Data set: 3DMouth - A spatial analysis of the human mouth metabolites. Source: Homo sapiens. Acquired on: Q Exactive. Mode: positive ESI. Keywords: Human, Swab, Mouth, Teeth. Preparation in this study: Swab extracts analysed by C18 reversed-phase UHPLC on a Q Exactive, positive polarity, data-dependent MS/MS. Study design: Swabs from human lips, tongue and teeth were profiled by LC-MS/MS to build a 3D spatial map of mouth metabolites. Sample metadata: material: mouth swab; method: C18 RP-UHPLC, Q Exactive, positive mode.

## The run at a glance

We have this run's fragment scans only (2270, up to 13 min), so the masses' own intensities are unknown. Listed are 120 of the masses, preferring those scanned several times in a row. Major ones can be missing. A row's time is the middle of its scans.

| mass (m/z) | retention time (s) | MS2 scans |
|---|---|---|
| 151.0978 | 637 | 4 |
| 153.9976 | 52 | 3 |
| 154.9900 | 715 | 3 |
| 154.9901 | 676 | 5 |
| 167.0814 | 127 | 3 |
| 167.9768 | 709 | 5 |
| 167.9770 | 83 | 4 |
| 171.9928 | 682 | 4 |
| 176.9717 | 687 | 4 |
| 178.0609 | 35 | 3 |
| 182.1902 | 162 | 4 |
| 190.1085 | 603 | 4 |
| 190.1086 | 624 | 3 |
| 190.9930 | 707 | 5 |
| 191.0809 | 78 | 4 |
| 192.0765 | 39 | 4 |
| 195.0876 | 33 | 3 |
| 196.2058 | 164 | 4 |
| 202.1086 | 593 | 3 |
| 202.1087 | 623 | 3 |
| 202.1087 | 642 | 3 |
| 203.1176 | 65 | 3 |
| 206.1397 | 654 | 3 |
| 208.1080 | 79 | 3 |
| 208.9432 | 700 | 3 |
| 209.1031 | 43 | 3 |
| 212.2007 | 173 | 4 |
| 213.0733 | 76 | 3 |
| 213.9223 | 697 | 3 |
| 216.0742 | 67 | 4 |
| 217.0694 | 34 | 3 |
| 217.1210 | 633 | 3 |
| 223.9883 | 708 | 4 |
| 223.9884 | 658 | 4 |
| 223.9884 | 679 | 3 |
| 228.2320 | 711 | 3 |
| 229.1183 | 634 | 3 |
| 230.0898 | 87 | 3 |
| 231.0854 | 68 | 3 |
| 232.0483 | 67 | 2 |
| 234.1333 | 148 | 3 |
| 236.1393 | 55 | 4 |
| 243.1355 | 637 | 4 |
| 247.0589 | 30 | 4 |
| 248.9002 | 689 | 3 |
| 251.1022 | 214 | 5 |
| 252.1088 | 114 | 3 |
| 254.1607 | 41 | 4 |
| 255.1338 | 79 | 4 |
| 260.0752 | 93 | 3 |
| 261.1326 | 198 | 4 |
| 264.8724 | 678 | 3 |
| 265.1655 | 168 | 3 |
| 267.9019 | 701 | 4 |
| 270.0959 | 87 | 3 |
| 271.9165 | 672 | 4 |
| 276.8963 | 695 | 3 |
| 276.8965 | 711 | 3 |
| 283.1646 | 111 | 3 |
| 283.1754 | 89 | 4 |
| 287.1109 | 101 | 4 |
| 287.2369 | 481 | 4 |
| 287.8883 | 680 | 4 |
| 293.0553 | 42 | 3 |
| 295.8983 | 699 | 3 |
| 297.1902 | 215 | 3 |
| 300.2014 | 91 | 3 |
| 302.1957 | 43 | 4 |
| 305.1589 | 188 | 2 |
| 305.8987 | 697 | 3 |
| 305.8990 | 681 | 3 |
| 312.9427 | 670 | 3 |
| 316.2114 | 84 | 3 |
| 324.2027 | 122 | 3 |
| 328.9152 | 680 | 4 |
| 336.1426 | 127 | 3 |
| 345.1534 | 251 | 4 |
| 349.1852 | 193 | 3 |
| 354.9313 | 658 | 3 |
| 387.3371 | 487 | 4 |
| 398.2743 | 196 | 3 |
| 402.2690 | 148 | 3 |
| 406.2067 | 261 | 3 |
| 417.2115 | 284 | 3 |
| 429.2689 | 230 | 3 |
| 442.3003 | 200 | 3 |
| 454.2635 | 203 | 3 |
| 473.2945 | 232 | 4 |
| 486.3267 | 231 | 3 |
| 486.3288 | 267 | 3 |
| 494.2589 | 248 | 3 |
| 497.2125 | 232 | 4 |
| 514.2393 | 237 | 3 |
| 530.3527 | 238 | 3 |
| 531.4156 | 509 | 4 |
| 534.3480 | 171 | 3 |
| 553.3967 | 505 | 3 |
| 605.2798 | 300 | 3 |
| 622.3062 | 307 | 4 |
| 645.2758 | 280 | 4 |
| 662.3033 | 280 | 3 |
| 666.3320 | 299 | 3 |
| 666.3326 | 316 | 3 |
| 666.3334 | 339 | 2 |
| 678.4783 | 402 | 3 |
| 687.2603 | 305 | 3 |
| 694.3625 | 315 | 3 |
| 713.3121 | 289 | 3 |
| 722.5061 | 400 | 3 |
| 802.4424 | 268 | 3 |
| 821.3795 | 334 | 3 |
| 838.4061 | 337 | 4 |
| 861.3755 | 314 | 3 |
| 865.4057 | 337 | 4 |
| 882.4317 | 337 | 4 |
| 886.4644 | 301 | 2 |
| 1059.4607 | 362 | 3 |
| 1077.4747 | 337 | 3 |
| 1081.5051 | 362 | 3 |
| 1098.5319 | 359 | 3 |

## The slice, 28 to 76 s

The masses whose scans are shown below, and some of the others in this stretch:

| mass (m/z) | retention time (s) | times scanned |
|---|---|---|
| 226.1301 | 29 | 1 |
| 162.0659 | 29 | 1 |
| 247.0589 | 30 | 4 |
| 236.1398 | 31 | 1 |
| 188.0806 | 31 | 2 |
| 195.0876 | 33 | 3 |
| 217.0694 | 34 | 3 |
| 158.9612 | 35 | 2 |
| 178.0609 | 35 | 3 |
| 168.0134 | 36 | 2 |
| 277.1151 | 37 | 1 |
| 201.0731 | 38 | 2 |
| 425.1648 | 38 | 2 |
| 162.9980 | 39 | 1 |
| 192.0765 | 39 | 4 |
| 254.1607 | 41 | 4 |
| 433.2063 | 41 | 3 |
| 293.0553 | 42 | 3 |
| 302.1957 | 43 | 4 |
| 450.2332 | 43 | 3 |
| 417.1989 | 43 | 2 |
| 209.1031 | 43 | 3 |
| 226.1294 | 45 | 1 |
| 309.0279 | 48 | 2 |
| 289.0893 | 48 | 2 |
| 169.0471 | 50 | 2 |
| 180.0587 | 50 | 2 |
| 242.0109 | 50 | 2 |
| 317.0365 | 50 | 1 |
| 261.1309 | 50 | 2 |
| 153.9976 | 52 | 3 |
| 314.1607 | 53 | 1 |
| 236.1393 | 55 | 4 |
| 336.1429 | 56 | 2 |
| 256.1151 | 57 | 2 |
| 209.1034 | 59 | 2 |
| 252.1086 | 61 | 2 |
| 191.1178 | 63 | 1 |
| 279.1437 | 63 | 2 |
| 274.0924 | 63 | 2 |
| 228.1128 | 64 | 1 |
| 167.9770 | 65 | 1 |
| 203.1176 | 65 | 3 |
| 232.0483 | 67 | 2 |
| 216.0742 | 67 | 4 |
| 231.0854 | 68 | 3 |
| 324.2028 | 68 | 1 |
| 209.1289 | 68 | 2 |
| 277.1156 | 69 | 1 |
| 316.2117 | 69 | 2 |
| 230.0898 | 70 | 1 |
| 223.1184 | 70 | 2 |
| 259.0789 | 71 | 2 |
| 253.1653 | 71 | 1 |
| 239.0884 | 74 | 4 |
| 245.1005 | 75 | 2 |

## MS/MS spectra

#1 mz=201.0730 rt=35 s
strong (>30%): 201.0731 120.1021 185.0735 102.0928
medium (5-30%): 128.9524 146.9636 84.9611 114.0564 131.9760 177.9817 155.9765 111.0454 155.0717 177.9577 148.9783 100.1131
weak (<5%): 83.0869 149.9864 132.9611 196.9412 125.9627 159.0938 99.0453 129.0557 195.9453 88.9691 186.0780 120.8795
Tentative composition C7H14NaO5+. The call may need more than this one scan. Much of the strong signal is not assigned to this ion.

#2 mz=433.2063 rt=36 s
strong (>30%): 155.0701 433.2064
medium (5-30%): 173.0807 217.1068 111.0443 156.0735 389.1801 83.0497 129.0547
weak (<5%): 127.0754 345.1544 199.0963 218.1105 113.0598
[M+H]+ of C20H32O10; best candidate, uncertain: 1,4,7,14,17,20-hexaoxacyclohexacosane-8,13,21,26-tetrone, O=C1CCCCC(=O)OCCOCCOC(=O)CCCCC(=O)OCCOCCO1. Class: Carboxylic acids and derivatives.
Annotated peaks: 83.0497 = C5H7O+ | 111.0443 = C6H7O2+ | 127.0754 = C7H11O2+ | 129.0547 = C6H9O3+ | 173.0807 = C8H13O4+ | 217.1068 = C10H17O5+ | 389.1801 = C18H29O9+ (C2H4O lost) | 433.2064 = precursor
Structure candidates for C20H32O10 [M+H]+, most likely first: 0.67 1,4,7,14,17,20-hexaoxacyclohexacosane-8,13,21,26-tetrone, O=C1CCCCC(=O)OCCOCCOC(=O)CCCCC(=O)OCCOCCO1 | 0.33 not listed

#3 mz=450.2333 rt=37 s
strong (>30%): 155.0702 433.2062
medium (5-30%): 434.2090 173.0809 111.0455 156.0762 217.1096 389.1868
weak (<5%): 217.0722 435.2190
[M+NH4]+ of C20H32O10, probably 1,4,7,14,17,20-hexaoxacyclohexacosane-8,13,21,26-tetrone, O=C1CCCCC(=O)OCCOCCOC(=O)CCCCC(=O)OCCOCCO1.
Annotated peaks: 111.0455 = C6H7O2+ | 173.0809 = C8H13O4+ | 433.2062 = C20H33O10+ (NH3 lost)
Structure candidates for C20H32O10 [M+NH4]+, most likely first: 0.73 1,4,7,14,17,20-hexaoxacyclohexacosane-8,13,21,26-tetrone, O=C1CCCCC(=O)OCCOCCOC(=O)CCCCC(=O)OCCOCCO1 | 0.27 not listed

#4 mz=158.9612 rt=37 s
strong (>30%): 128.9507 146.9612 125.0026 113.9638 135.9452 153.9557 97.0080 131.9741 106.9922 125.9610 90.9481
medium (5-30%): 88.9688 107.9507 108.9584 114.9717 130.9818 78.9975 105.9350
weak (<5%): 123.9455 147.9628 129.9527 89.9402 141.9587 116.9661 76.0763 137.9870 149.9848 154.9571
Reads as inorganic or metal-containing ion.

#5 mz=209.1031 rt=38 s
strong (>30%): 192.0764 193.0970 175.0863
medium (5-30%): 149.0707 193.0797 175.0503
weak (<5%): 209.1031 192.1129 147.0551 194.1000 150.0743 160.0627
Ion C9H13N4O2+, likely [M+H]+ of C9H12N4O2; structure open.
Annotated peaks: 149.0707 = C8H9N2O+ (CH4N2O lost) | 192.0764 = C9H10N3O2+ (NH3 lost) | 209.1031 = precursor
Structure candidates for C9H12N4O2 [M+H]+, most likely first: 0.41 [3-(carbamoylamino)-4-methylphenyl]urea, Cc1ccc(NC(N)=O)cc1NC(N)=O | 0.03 [3-(carbamoylamino)-2-methylphenyl]urea, Cc1c(NC(N)=O)cccc1NC(N)=O | 0.56 not listed

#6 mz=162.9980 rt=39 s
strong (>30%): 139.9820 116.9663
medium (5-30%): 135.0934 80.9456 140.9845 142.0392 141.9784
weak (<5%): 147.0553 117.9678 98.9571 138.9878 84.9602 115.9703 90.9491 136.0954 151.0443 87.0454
Reads as inorganic or metal-containing ion.

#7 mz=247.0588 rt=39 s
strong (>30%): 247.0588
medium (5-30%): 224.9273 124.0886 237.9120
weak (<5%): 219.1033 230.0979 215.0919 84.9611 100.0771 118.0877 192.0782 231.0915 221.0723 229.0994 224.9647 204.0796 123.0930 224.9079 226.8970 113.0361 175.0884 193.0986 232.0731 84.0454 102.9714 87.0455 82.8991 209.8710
Tentative composition C9H12KN4O2+. Another ion of the same compound would help confirm this.

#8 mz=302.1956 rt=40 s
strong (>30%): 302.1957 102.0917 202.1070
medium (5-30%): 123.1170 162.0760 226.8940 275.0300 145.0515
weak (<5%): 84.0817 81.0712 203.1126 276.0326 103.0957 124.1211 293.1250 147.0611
[M+H]+ of C15H27NO5; best candidate, uncertain: CC1(C)CC(O)CC(C)(C)N1CCOC(=O)CCC(=O)O.
Annotated peaks: 102.0917 = C5H12NO+ | 123.1170 = C9H15+ | 145.0515 = C6H9O4+ | 162.0760 = C6H12NO4+ | 202.1070 = C9H16NO4+ | 302.1957 = precursor
Structure candidates for C15H27NO5 [M+H]+, most likely first: 0.52 CC1(C)CC(O)CC(C)(C)N1CCOC(=O)CCC(=O)O | 0.48 not listed

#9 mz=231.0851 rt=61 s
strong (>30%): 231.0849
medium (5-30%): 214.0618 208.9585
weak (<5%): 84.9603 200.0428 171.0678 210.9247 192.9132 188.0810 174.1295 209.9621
Tentative composition C9H12N4NaO2+. A better scan would help confirm this.

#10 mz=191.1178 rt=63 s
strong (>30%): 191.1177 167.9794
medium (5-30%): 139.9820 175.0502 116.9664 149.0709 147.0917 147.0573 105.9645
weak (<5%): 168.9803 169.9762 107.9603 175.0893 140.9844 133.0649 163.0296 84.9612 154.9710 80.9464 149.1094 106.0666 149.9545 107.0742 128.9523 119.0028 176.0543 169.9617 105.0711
Tentative composition C11H15N2O+. A better scan would help confirm this.

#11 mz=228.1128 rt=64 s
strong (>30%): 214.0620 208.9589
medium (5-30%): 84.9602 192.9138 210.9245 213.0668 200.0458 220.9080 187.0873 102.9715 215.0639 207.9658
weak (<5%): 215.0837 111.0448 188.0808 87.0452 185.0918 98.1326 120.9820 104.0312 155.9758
Tentative composition C11H15N3NaO+. Another ion of the same compound would help confirm this. Much of the strong signal is not assigned to this ion.

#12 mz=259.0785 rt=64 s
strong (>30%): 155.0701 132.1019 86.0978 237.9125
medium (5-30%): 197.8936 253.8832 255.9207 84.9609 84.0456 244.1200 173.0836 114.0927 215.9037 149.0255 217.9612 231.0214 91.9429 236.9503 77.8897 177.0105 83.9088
Low-mass fragments fit 86.0978 C5H12N+, 84.0456 C4H6NO+. Commonly read as 86.0978 (leucine or isoleucine immonium), though other structures fit.

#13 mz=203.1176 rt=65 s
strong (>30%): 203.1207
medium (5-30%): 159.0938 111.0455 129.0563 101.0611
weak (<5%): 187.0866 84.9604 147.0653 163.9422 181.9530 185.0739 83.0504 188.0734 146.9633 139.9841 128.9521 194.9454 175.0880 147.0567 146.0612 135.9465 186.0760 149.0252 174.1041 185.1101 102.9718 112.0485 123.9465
No annotation.

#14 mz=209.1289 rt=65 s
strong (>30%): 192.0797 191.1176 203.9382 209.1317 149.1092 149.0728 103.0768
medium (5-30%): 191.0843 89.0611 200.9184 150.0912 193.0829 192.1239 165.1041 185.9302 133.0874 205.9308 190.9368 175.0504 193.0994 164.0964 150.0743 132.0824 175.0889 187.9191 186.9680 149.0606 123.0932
Tentative composition C11H17N2O2+.
Annotated peaks: 103.0768 = C5H11O2+ | 123.0932 = C7H11N2+ (C4H6O2 lost) | 132.0824 = C9H10N+ (C2H7NO2 lost) | 149.0606 = C9H9O2+ (C2H8N2 lost) | 149.0728 = C8H9N2O+ (C3H8O lost) | 149.1092 = C9H13N2+ (C2H4O2 lost) | 150.0912 = C9H12NO+ (C2H5NO lost) | 165.1041 = C9H13N2O+ (C2H4O lost) | 191.1176 = C11H15N2O+ (H2O lost) | 193.0994 = C10H13N2O2+ (CH4 lost)

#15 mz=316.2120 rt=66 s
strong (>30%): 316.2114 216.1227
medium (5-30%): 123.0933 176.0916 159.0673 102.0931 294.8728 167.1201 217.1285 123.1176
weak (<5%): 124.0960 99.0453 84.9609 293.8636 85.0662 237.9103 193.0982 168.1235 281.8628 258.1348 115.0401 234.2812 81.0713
[M+H]+ of C16H29NO5; best candidate, uncertain: COC(=O)CCC(=O)OCCN1C(C)(C)CC(O)CC1(C)C.
Annotated peaks: 85.0662 = C5H9O+ | 99.0453 = C5H7O2+ | 102.0931 = C5H12NO+ | 123.1176 = C9H15+ | 176.0916 = C7H14NO4+ | 216.1227 = C10H18NO4+ | 316.2114 = precursor
Structure candidates for C16H29NO5 [M+H]+, most likely first: 0.61 COC(=O)CCC(=O)OCCN1C(C)(C)CC(O)CC1(C)C | 0.06 C=C(CC(=O)OC)OOCCN1C(C)(C)CC(O)CC1(C)C | 0.03 COC(=O)CCC(=O)OCCN1C(C)(C)CCC(O)C1(C)C | 0.30 not listed

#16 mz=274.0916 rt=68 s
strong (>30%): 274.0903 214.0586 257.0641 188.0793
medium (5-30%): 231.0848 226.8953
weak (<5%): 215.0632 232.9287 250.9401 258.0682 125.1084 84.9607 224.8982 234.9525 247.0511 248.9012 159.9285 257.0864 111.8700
Ion C10H13N5NaO3+, likely [M+Na]+ of C10H13N5O3; structure open. Another ion of the same compound would help confirm this.
Annotated peaks: 125.1084 = C7H13N2+ | 214.0586 = C9H9N3NaO2+ (CH4N2O lost) | 231.0848 = C9H12N4NaO2+ (HNCO lost) | 257.0641 = C10H10N4NaO3+ (NH3 lost) | 274.0903 = precursor

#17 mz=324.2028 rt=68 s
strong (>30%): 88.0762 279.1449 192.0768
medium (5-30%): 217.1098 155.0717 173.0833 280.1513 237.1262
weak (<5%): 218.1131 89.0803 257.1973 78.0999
Mass differences fit C2H7N to 279.1449. Low-mass fragments fit 88.0762 C4H10NO+.

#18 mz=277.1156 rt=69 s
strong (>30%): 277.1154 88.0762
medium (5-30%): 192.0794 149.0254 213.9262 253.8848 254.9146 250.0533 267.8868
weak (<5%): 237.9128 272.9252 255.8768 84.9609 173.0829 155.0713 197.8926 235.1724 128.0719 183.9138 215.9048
Ion formula C12H18N2NaO4+; adduct and structure open. Another ion of the same compound would help confirm this.

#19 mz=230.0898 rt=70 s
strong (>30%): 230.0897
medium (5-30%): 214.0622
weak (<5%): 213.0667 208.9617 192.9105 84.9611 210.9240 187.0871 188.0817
Ion formula C10H13N3NaO2+; adduct and structure open. Another ion of the same compound would help confirm this.

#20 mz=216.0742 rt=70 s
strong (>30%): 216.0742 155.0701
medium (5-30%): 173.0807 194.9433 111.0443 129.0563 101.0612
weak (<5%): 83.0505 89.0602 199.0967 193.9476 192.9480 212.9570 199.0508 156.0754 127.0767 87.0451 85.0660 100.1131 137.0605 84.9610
Ion formula C9H11N3NaO2+; adduct and structure open. Another ion of the same compound would help confirm this.

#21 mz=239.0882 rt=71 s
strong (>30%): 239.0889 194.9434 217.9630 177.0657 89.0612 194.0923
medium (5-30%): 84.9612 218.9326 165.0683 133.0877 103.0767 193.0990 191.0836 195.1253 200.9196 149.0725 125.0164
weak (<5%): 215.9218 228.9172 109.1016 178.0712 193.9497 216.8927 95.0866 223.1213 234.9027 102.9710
Tentative composition C10H16NaO5+. Another ion of the same compound would help confirm this. Much of the strong signal is not assigned to this ion.

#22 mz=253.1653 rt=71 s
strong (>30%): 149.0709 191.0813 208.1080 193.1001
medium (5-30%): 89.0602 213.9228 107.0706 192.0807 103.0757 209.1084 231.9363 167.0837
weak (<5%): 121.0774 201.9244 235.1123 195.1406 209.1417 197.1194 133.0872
Ion formula C11H25O6+; adduct and structure open. A better scan would help confirm this. Much of the strong signal is not assigned to this ion.

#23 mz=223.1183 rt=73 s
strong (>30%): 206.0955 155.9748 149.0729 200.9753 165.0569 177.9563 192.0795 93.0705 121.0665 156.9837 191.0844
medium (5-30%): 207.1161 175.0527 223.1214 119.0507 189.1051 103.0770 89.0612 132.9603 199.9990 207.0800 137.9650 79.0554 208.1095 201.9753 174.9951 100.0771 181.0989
Ion formula C9H19O6+; adduct and structure open. A better scan would help confirm this. Much of the strong signal is not assigned to this ion.

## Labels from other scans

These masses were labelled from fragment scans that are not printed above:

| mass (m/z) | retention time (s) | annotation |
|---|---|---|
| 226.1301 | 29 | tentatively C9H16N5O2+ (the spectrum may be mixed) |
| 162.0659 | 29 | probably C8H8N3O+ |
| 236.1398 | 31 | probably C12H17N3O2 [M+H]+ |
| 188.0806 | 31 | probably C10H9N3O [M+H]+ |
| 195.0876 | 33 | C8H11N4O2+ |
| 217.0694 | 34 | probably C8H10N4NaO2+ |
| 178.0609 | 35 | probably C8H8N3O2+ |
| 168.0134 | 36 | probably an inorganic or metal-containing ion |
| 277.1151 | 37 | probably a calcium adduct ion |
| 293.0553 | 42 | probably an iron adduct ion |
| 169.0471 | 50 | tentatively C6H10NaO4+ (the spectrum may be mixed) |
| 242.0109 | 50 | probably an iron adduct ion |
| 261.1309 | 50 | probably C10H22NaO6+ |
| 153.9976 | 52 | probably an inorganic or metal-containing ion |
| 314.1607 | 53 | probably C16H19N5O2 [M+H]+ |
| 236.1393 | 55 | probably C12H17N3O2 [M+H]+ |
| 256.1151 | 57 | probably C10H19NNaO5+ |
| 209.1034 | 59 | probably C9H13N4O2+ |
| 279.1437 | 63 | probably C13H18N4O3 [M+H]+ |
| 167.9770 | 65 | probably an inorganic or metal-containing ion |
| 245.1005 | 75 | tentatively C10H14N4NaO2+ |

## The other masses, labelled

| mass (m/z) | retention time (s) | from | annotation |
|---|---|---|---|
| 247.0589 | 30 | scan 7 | tentatively C9H12KN4O2+ |
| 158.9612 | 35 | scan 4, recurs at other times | probably an inorganic or metal-containing ion (perhaps background, or a peak's tail) |
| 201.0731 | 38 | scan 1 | tentatively C7H14NaO5+ (the spectrum may be mixed) |
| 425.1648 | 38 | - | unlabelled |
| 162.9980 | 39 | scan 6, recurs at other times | probably an inorganic or metal-containing ion (perhaps background, or a peak's tail) |
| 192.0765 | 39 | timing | probably [M+H-NH3]+ of the molecule that gives 209.1031 (C9H12N4O2) |
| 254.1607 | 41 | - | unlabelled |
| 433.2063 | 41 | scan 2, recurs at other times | tentatively 1,4,7,14,17,20-hexaoxacyclohexacosane-8,13,21,26-tetrone, C20H32O10 [M+H]+, usually a lab contaminant (perhaps background, or a peak's tail) |
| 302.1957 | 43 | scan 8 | tentatively CC1(C)CC(O)CC(C)(C)N1CCOC(=O)CCC(=O)O, C15H27NO5 [M+H]+, usually a lab contaminant |
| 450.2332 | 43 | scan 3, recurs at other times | likely 1,4,7,14,17,20-hexaoxacyclohexacosane-8,13,21,26-tetrone, C20H32O10 [M+NH4]+, usually a lab contaminant (perhaps background, or a peak's tail) |
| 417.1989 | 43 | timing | probably [2M+H]+ of the molecule that gives 209.1031 (C9H12N4O2) |
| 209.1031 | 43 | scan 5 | probably C9H12N4O2 [M+H]+ |
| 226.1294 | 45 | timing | probably [M+NH4]+ of the molecule that gives 209.1031 (C9H12N4O2) |
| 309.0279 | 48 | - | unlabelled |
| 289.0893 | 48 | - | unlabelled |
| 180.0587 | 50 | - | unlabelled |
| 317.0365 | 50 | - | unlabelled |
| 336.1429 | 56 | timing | probably [M+Na]+ of the molecule that gives 314.1607 (C16H19N5O2) |
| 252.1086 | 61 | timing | probably [M+H]+ of the molecule that gives 274.0924 (C10H13N5O3) |
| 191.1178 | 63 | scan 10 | tentatively C11H15N2O+ |
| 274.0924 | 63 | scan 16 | probably C10H13N5O3 [M+Na]+ |
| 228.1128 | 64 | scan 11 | tentatively C11H15N3NaO+ (the spectrum may be mixed) |
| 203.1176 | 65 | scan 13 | unlabelled |
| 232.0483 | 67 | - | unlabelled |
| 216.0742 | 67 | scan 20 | probably C9H11N3NaO2+ |
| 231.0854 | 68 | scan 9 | tentatively C9H12N4NaO2+ |
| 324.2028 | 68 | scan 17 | unlabelled |
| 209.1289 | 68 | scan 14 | tentatively C11H17N2O2+ |
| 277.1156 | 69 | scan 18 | probably C12H18N2NaO4+ |
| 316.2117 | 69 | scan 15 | tentatively COC(=O)CCC(=O)OCCN1C(C)(C)CC(O)CC1(C)C, C16H29NO5 [M+H]+, usually a lab contaminant |
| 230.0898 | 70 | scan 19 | probably C10H13N3NaO2+ |
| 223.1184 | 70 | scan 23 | probably C9H19O6+ (the spectrum may be mixed) |
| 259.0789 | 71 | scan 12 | unlabelled |
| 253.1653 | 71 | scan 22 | probably C11H25O6+ (the spectrum may be mixed) |
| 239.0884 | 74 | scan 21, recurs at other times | tentatively C10H16NaO5+ (the spectrum may be mixed) (perhaps background, or a peak's tail) |

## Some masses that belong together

- At 43 s, 4 masses probably come from one molecule, C9H12N4O2: 209.1031 [M+H]+, 226.1294 [M+NH4]+, 417.1989 [2M+H]+ and 192.0765 [M+H-NH3]+.
- At 53 s, 2 masses probably come from one molecule, C16H19N5O2: 314.1607 [M+H]+ and 336.1429 [M+Na]+.
- At 63 s, 2 masses probably come from one molecule, C10H13N5O3: 274.0924 [M+Na]+ and 252.1086 [M+H]+.